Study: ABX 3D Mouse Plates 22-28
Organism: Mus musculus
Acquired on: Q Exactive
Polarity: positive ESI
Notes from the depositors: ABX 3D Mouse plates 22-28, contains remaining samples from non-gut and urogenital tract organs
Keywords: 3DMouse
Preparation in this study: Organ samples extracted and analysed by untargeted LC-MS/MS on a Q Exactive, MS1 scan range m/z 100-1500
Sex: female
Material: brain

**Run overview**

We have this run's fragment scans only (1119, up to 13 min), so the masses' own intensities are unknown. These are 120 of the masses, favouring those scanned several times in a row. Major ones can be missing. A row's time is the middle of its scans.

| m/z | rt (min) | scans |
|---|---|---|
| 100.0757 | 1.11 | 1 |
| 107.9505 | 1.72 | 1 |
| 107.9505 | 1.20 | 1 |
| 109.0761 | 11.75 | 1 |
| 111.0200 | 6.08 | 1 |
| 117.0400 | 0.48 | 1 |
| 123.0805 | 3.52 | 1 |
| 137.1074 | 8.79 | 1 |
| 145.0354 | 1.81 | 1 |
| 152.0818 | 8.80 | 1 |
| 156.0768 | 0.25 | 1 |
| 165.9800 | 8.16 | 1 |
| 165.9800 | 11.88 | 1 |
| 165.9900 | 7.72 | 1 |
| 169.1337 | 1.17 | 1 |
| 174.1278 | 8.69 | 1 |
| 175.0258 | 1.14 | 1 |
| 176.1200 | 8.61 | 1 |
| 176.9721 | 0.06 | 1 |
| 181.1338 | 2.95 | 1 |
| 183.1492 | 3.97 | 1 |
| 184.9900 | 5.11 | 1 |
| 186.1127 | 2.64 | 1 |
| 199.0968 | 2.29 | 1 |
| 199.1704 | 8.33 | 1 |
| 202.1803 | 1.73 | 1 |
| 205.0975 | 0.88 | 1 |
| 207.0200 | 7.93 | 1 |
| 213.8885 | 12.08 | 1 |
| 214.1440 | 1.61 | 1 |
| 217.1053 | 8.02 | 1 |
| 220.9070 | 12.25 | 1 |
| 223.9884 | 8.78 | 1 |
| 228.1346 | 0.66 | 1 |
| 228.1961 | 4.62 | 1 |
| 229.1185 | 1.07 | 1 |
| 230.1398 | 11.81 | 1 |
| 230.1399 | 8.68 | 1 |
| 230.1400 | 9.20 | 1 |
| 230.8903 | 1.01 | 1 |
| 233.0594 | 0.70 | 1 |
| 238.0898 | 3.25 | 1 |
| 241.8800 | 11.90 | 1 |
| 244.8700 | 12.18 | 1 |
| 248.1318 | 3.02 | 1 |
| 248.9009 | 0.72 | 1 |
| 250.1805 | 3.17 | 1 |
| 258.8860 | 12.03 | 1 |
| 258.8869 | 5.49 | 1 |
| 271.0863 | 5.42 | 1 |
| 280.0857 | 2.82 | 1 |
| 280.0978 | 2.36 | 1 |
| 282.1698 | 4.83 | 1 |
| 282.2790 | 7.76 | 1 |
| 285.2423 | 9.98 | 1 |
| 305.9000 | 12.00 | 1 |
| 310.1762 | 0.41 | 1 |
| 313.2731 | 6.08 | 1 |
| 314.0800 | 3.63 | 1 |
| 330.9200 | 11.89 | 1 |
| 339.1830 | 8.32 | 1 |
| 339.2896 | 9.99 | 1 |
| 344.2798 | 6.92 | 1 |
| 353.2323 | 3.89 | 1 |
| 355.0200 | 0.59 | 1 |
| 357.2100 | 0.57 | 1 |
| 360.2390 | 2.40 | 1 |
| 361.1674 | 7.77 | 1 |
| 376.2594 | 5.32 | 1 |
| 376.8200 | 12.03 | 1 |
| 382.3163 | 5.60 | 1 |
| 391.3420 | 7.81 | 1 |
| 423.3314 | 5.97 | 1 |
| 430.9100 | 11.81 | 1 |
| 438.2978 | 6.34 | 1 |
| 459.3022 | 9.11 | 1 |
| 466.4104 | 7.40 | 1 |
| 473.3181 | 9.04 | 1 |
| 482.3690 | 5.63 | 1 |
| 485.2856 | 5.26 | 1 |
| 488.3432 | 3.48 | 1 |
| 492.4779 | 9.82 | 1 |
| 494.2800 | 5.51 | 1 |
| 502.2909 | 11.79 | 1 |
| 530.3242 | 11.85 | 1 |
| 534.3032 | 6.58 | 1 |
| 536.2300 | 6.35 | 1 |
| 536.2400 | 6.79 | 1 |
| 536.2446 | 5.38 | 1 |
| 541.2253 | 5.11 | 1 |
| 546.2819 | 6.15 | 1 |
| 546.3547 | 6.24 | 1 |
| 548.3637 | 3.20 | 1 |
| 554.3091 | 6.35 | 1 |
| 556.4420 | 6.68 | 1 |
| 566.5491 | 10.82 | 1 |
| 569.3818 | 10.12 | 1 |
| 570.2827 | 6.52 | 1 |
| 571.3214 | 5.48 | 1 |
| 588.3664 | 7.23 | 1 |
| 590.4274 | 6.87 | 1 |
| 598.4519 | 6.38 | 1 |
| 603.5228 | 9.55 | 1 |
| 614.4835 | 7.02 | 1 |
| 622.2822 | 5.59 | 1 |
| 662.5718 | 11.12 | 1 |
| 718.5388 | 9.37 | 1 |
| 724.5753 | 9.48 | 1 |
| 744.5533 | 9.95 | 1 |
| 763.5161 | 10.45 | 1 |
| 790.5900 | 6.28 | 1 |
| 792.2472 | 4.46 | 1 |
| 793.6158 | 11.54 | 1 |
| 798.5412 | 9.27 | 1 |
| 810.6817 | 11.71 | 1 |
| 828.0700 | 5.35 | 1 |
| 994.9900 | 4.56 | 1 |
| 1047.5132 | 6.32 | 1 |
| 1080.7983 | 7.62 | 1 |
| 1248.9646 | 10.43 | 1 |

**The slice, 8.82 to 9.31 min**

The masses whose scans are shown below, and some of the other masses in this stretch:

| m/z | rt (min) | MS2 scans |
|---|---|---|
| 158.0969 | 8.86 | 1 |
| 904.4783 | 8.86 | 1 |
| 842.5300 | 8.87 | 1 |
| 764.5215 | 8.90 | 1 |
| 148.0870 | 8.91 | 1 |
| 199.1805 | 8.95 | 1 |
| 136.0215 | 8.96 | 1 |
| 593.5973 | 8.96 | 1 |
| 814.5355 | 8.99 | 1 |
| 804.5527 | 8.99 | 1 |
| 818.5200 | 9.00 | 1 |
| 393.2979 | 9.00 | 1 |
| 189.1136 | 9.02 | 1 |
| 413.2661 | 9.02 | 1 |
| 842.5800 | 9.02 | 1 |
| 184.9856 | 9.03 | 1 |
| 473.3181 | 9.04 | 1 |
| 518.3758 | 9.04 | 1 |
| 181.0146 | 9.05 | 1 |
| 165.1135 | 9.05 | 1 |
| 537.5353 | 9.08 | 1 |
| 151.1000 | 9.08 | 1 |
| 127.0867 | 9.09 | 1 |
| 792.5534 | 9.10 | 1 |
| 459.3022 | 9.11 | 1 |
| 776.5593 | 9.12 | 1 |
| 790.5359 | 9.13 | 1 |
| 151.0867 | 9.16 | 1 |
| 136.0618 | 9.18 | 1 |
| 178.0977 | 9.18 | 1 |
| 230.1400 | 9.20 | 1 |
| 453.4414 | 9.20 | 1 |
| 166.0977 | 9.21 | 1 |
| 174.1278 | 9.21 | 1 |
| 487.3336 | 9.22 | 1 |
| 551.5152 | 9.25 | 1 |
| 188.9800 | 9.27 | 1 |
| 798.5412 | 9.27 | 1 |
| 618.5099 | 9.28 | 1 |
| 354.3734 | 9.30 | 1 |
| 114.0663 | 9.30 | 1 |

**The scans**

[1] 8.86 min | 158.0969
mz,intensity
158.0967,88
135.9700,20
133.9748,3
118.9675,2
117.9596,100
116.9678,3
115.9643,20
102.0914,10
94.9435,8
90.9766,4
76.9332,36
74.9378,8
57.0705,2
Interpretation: Likely inorganic or metal-containing ion.

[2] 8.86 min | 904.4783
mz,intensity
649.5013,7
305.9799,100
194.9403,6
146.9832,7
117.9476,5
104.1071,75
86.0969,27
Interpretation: Fragments with one fitting formula: 104.1071 C5H14NO+, 86.0969 C5H12N+. Possible markers: 104.1071 (choline), 86.0969 (leucine or isoleucine immonium). Formula: undetermined. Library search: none.

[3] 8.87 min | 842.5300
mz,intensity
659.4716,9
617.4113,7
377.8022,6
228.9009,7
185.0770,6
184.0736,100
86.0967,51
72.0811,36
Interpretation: Fragments with one fitting formula: 86.0967 C5H12N+, 72.0811 C4H10N+. Formula: undetermined. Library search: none.

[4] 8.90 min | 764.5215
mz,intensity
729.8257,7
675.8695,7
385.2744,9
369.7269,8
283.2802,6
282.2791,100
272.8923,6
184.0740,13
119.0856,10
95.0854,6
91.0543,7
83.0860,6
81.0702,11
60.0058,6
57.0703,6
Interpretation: [M+H]+ of C43H74NO8P; a weak lead is CCC=CCC=CCC=CCC=CCC=CCC=CCCC(=O)OCC(O)COP(=O)(O)OCCNC(=O)CCCCCCCCCCCCCCC or something close to it.
Structure candidates for C43H74NO8P [M+H]+, most likely first:
  CCC=CCC=CCC=CCC=CCC=CCC=CCCC(=O)OCC(O)COP(=O)(O)OCCNC(=O)CCCCCCCCCCCCCCC (0.43)
  LNAPE 20:4/N-18:2, CCCCCC=CCC=CCC=CCC=CCCCC(=O)OCC(O)COP(=O)(O)OCCNC(=O)CCCCCCCC=CCC=CCCCCC (0.07)
  something else (0.50)
Peak assignments:
  57.0703 = C4H9+
  81.0702 = C6H9+
  83.0860 = C6H11+
  91.0543 = C7H7+
  95.0854 = C7H11+
  119.0856 = C9H11+
  184.0740 = C5H15NO4P+
  282.2791 = C18H36NO+
  385.2744 = C25H37O3+

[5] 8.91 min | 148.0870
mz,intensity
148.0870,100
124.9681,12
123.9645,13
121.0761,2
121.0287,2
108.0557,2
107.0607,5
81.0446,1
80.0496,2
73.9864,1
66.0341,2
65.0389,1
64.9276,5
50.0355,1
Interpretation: Ion formula probably C8H10N3+.

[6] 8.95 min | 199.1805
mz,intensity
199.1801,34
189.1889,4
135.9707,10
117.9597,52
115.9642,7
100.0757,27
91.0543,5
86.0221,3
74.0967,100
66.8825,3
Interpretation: Likely formula C11H22N2O ([M+H]+, ion C11H23N2O+). Likely class: Organic carbonic acids and derivatives.
Structure candidates for C11H22N2O [M+H]+, most likely first:
  3-cyclohexyl-1,1-diethylurea, CCN(CC)C(=O)NC1CCCCC1 (0.49)
  something else (0.51)
Peak assignments:
  74.0967 = C4H12N+
  91.0543 = C7H7+
  100.0757 = C5H10NO+ loss of C6H13N
  199.1801 = C11H23N2O+ (precursor)

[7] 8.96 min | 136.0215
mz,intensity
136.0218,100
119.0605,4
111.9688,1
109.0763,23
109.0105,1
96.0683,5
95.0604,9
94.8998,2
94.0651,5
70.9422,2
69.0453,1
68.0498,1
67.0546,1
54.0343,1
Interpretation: Ion formula probably C7H6NS+.

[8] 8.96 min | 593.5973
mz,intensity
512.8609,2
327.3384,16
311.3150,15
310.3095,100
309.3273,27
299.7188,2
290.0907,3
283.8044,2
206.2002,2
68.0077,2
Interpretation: Ion formula C38H77N2O2+; adduct and structure open.

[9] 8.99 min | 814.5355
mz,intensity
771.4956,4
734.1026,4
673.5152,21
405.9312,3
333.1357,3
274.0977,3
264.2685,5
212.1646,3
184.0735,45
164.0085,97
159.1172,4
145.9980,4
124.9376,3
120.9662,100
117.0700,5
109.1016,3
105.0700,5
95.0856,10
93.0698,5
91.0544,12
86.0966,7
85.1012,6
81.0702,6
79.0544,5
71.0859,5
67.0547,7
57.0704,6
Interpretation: Ion formula probably C45H78NNaO8P+. Likely class: Glycerophospholipids.
Peak assignments:
  57.0704 = C4H9+
  67.0547 = C5H7+
  71.0859 = C5H11+
  79.0544 = C6H7+
  81.0702 = C6H9+
  85.1012 = C6H13+
  86.0966 = C5H12N+
  91.0544 = C7H7+
  93.0698 = C7H9+
  95.0856 = C7H11+
  105.0700 = C8H9+
  117.0700 = C9H9+
  145.9980 = C2H6NNaO3P+
  164.0085 = C2H8NNaO4P+
  264.2685 = C18H34N+

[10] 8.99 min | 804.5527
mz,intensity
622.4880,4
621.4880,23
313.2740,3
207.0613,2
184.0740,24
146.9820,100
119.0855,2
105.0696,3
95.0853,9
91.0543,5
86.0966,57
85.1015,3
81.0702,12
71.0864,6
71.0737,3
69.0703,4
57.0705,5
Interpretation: Likely formula C44H80NO8P ([M+Na]+, ion C44H80NNaO8P+).
Peak assignments:
  57.0705 = C4H9+
  69.0703 = C5H9+
  71.0864 = C5H11+
  81.0702 = C6H9+
  86.0966 = C5H12N+
  91.0543 = C7H7+
  95.0853 = C7H11+
  146.9820 = C2H5NaO4P+

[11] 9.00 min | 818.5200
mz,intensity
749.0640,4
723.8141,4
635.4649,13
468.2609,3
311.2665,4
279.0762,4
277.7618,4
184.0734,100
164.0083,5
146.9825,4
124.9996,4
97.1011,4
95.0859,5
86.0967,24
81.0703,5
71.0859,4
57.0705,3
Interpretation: Fragments with one fitting formula: 95.0859 C7H11+, 86.0967 C5H12N+. Formula: undetermined. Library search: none.

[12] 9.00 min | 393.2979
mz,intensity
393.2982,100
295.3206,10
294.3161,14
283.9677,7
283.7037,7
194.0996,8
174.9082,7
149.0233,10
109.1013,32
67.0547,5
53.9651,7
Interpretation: Mass differences fit H3PO4 to 295.3206. Fragments with one fitting formula: 109.1013 C8H13+, 67.0547 C5H7+. Formula: undetermined. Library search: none.

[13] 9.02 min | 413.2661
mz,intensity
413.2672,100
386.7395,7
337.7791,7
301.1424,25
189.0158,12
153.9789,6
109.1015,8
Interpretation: [M+Na]+ of C24H38O4; a weak lead is Dioctyl Phthalate, CCCCCCCCOC(=O)c1ccccc1C(=O)OCCCCCCCC or something close to it.
Peak assignments:
  109.1015 = C8H13+
  189.0158 = C8H6NaO4+
  301.1424 = C16H22NaO4+
  413.2672 = C24H38NaO4+ (precursor)

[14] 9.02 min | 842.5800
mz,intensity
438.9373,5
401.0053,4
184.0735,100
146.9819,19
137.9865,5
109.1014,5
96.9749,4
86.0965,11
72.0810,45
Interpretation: Fragments with one fitting formula: 109.1014 C8H13+, 86.0965 C5H12N+, 72.0810 C4H10N+. Formula: undetermined. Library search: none.

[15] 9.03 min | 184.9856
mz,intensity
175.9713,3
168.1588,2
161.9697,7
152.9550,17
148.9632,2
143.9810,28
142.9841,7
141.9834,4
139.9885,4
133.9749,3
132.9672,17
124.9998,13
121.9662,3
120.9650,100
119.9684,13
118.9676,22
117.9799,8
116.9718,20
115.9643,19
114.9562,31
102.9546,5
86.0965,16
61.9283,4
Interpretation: Likely inorganic or metal-containing ion.

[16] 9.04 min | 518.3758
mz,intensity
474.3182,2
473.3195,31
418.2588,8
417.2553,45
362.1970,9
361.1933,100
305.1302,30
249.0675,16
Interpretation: Mass differences fit C2H7N to 473.3195. Formula candidates: C31H53NO3P+ 0.25. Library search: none.

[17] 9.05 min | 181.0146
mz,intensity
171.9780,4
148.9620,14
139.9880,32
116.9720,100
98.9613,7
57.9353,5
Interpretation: Likely inorganic or metal-containing ion.

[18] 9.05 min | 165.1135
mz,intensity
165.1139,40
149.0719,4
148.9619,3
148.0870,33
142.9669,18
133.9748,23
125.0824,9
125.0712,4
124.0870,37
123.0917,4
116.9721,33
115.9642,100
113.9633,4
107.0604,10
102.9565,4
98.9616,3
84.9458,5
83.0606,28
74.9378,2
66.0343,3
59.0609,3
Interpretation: Ion formula probably C8H13N4+. Much of the strong signal is not assigned to this ion.

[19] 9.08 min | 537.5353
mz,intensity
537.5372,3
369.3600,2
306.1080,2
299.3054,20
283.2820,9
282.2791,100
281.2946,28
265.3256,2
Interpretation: [M+H]+ of C34H68N2O2; a weak lead is N-[2-(hexadecanoylamino)ethyl]hexadecanamide, CCCCCCCCCCCCCCCC(=O)NCCNC(=O)CCCCCCCCCCCCCCC or something close to it. Likely class: Fatty Acyls.
Peak assignments:
  281.2946 = C18H37N2+
  282.2791 = C18H36NO+
  299.3054 = C18H39N2O+
  537.5372 = C34H69N2O2+ (precursor)

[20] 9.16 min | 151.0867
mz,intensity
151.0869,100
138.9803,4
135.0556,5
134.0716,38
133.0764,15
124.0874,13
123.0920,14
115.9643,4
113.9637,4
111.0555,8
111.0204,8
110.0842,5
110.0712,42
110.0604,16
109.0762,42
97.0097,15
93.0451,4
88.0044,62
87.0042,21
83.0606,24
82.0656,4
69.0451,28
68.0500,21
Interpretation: Likely formula C8H10N2O ([M+H]+, ion C8H11N2O+).

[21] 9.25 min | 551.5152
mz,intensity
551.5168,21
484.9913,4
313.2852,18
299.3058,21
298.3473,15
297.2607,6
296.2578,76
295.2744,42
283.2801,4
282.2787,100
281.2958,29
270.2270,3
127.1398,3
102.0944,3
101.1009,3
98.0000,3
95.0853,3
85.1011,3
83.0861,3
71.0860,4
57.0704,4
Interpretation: Ion formula probably C34H67N2O3+.
Peak assignments:
  71.0860 = C5H11+
  281.2958 = C18H37N2+
  282.2787 = C18H36NO+
  295.2744 = C18H35N2O+
  296.2578 = C18H34NO2+
  298.3473 = C20H44N+
  299.3058 = C18H39N2O+
  313.2852 = C18H37N2O2+
  551.5168 = C34H67N2O3+ (precursor)

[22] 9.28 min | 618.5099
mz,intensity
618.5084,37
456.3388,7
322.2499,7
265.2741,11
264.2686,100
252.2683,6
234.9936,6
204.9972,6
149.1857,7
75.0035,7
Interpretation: A weak lead: Cer 38:5;O4, C38H67NO5, [M+H]+.
Peak assignments:
  252.2683 = C17H34N+
  264.2686 = C18H34N+
  618.5084 = C38H68NO5+ (precursor)

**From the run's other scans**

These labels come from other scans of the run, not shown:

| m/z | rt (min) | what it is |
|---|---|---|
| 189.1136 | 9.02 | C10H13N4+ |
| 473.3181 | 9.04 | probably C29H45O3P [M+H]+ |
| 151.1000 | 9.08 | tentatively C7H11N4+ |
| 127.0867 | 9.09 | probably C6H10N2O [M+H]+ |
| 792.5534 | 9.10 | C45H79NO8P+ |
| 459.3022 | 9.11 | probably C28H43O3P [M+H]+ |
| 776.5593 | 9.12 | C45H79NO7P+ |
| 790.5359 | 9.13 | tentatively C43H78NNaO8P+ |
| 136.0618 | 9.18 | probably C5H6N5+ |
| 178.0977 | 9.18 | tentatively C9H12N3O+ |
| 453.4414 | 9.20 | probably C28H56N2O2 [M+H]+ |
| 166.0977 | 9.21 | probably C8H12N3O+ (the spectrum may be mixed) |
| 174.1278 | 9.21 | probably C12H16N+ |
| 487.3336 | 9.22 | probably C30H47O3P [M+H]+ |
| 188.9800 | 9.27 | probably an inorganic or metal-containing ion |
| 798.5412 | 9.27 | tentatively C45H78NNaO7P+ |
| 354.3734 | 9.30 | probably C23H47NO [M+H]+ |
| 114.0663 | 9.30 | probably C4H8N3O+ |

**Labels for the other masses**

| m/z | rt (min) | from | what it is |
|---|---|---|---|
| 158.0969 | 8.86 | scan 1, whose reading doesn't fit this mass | unassigned |
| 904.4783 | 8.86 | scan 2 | unassigned |
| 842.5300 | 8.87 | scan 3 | unassigned |
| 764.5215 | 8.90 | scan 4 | tentatively CCC=CCC=CCC=CCC=CCC=CCC=CCCC(=O)OCC(O)COP(=O)(O)OCCNC(=O)CCCCCCCCCCCCCCC or an isomer, C43H74NO8P [M+H]+ |
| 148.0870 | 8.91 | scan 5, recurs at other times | tentatively C8H10N3+ (perhaps background, or a peak's tail) |
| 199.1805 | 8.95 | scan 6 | probably C11H22N2O [M+H]+ |
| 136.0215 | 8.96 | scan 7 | tentatively C7H6NS+ |
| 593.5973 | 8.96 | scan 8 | probably C38H77N2O2+ |
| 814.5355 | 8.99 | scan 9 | tentatively C45H78NNaO8P+ |
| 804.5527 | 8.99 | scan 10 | probably C44H80NO8P [M+Na]+ |
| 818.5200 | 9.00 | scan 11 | unassigned |
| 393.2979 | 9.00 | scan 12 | unassigned |
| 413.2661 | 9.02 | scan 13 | tentatively Dioctyl Phthalate or an isomer, C24H38O4 [M+Na]+, usually a lab contaminant |
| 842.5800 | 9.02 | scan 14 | unassigned |
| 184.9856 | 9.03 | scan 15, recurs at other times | probably an inorganic or metal-containing ion (perhaps background, or a peak's tail) |
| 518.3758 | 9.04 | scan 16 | unassigned |
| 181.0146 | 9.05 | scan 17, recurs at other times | probably an inorganic or metal-containing ion (perhaps background, or a peak's tail) |
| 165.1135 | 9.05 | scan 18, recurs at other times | tentatively C8H13N4+ (the spectrum may be mixed) (perhaps background, or a peak's tail) |
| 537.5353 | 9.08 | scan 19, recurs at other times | tentatively N-[2-(hexadecanoylamino)ethyl]hexadecanamide or an isomer, C34H68N2O2 [M+H]+, usually a lab contaminant (perhaps background, or a peak's tail) |
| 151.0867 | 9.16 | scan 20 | probably C8H10N2O [M+H]+ |
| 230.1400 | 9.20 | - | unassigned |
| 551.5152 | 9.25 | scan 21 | tentatively C34H67N2O3+ |
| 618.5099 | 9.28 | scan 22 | tentatively Cer 38:5;O4, C38H67NO5 [M+H]+ |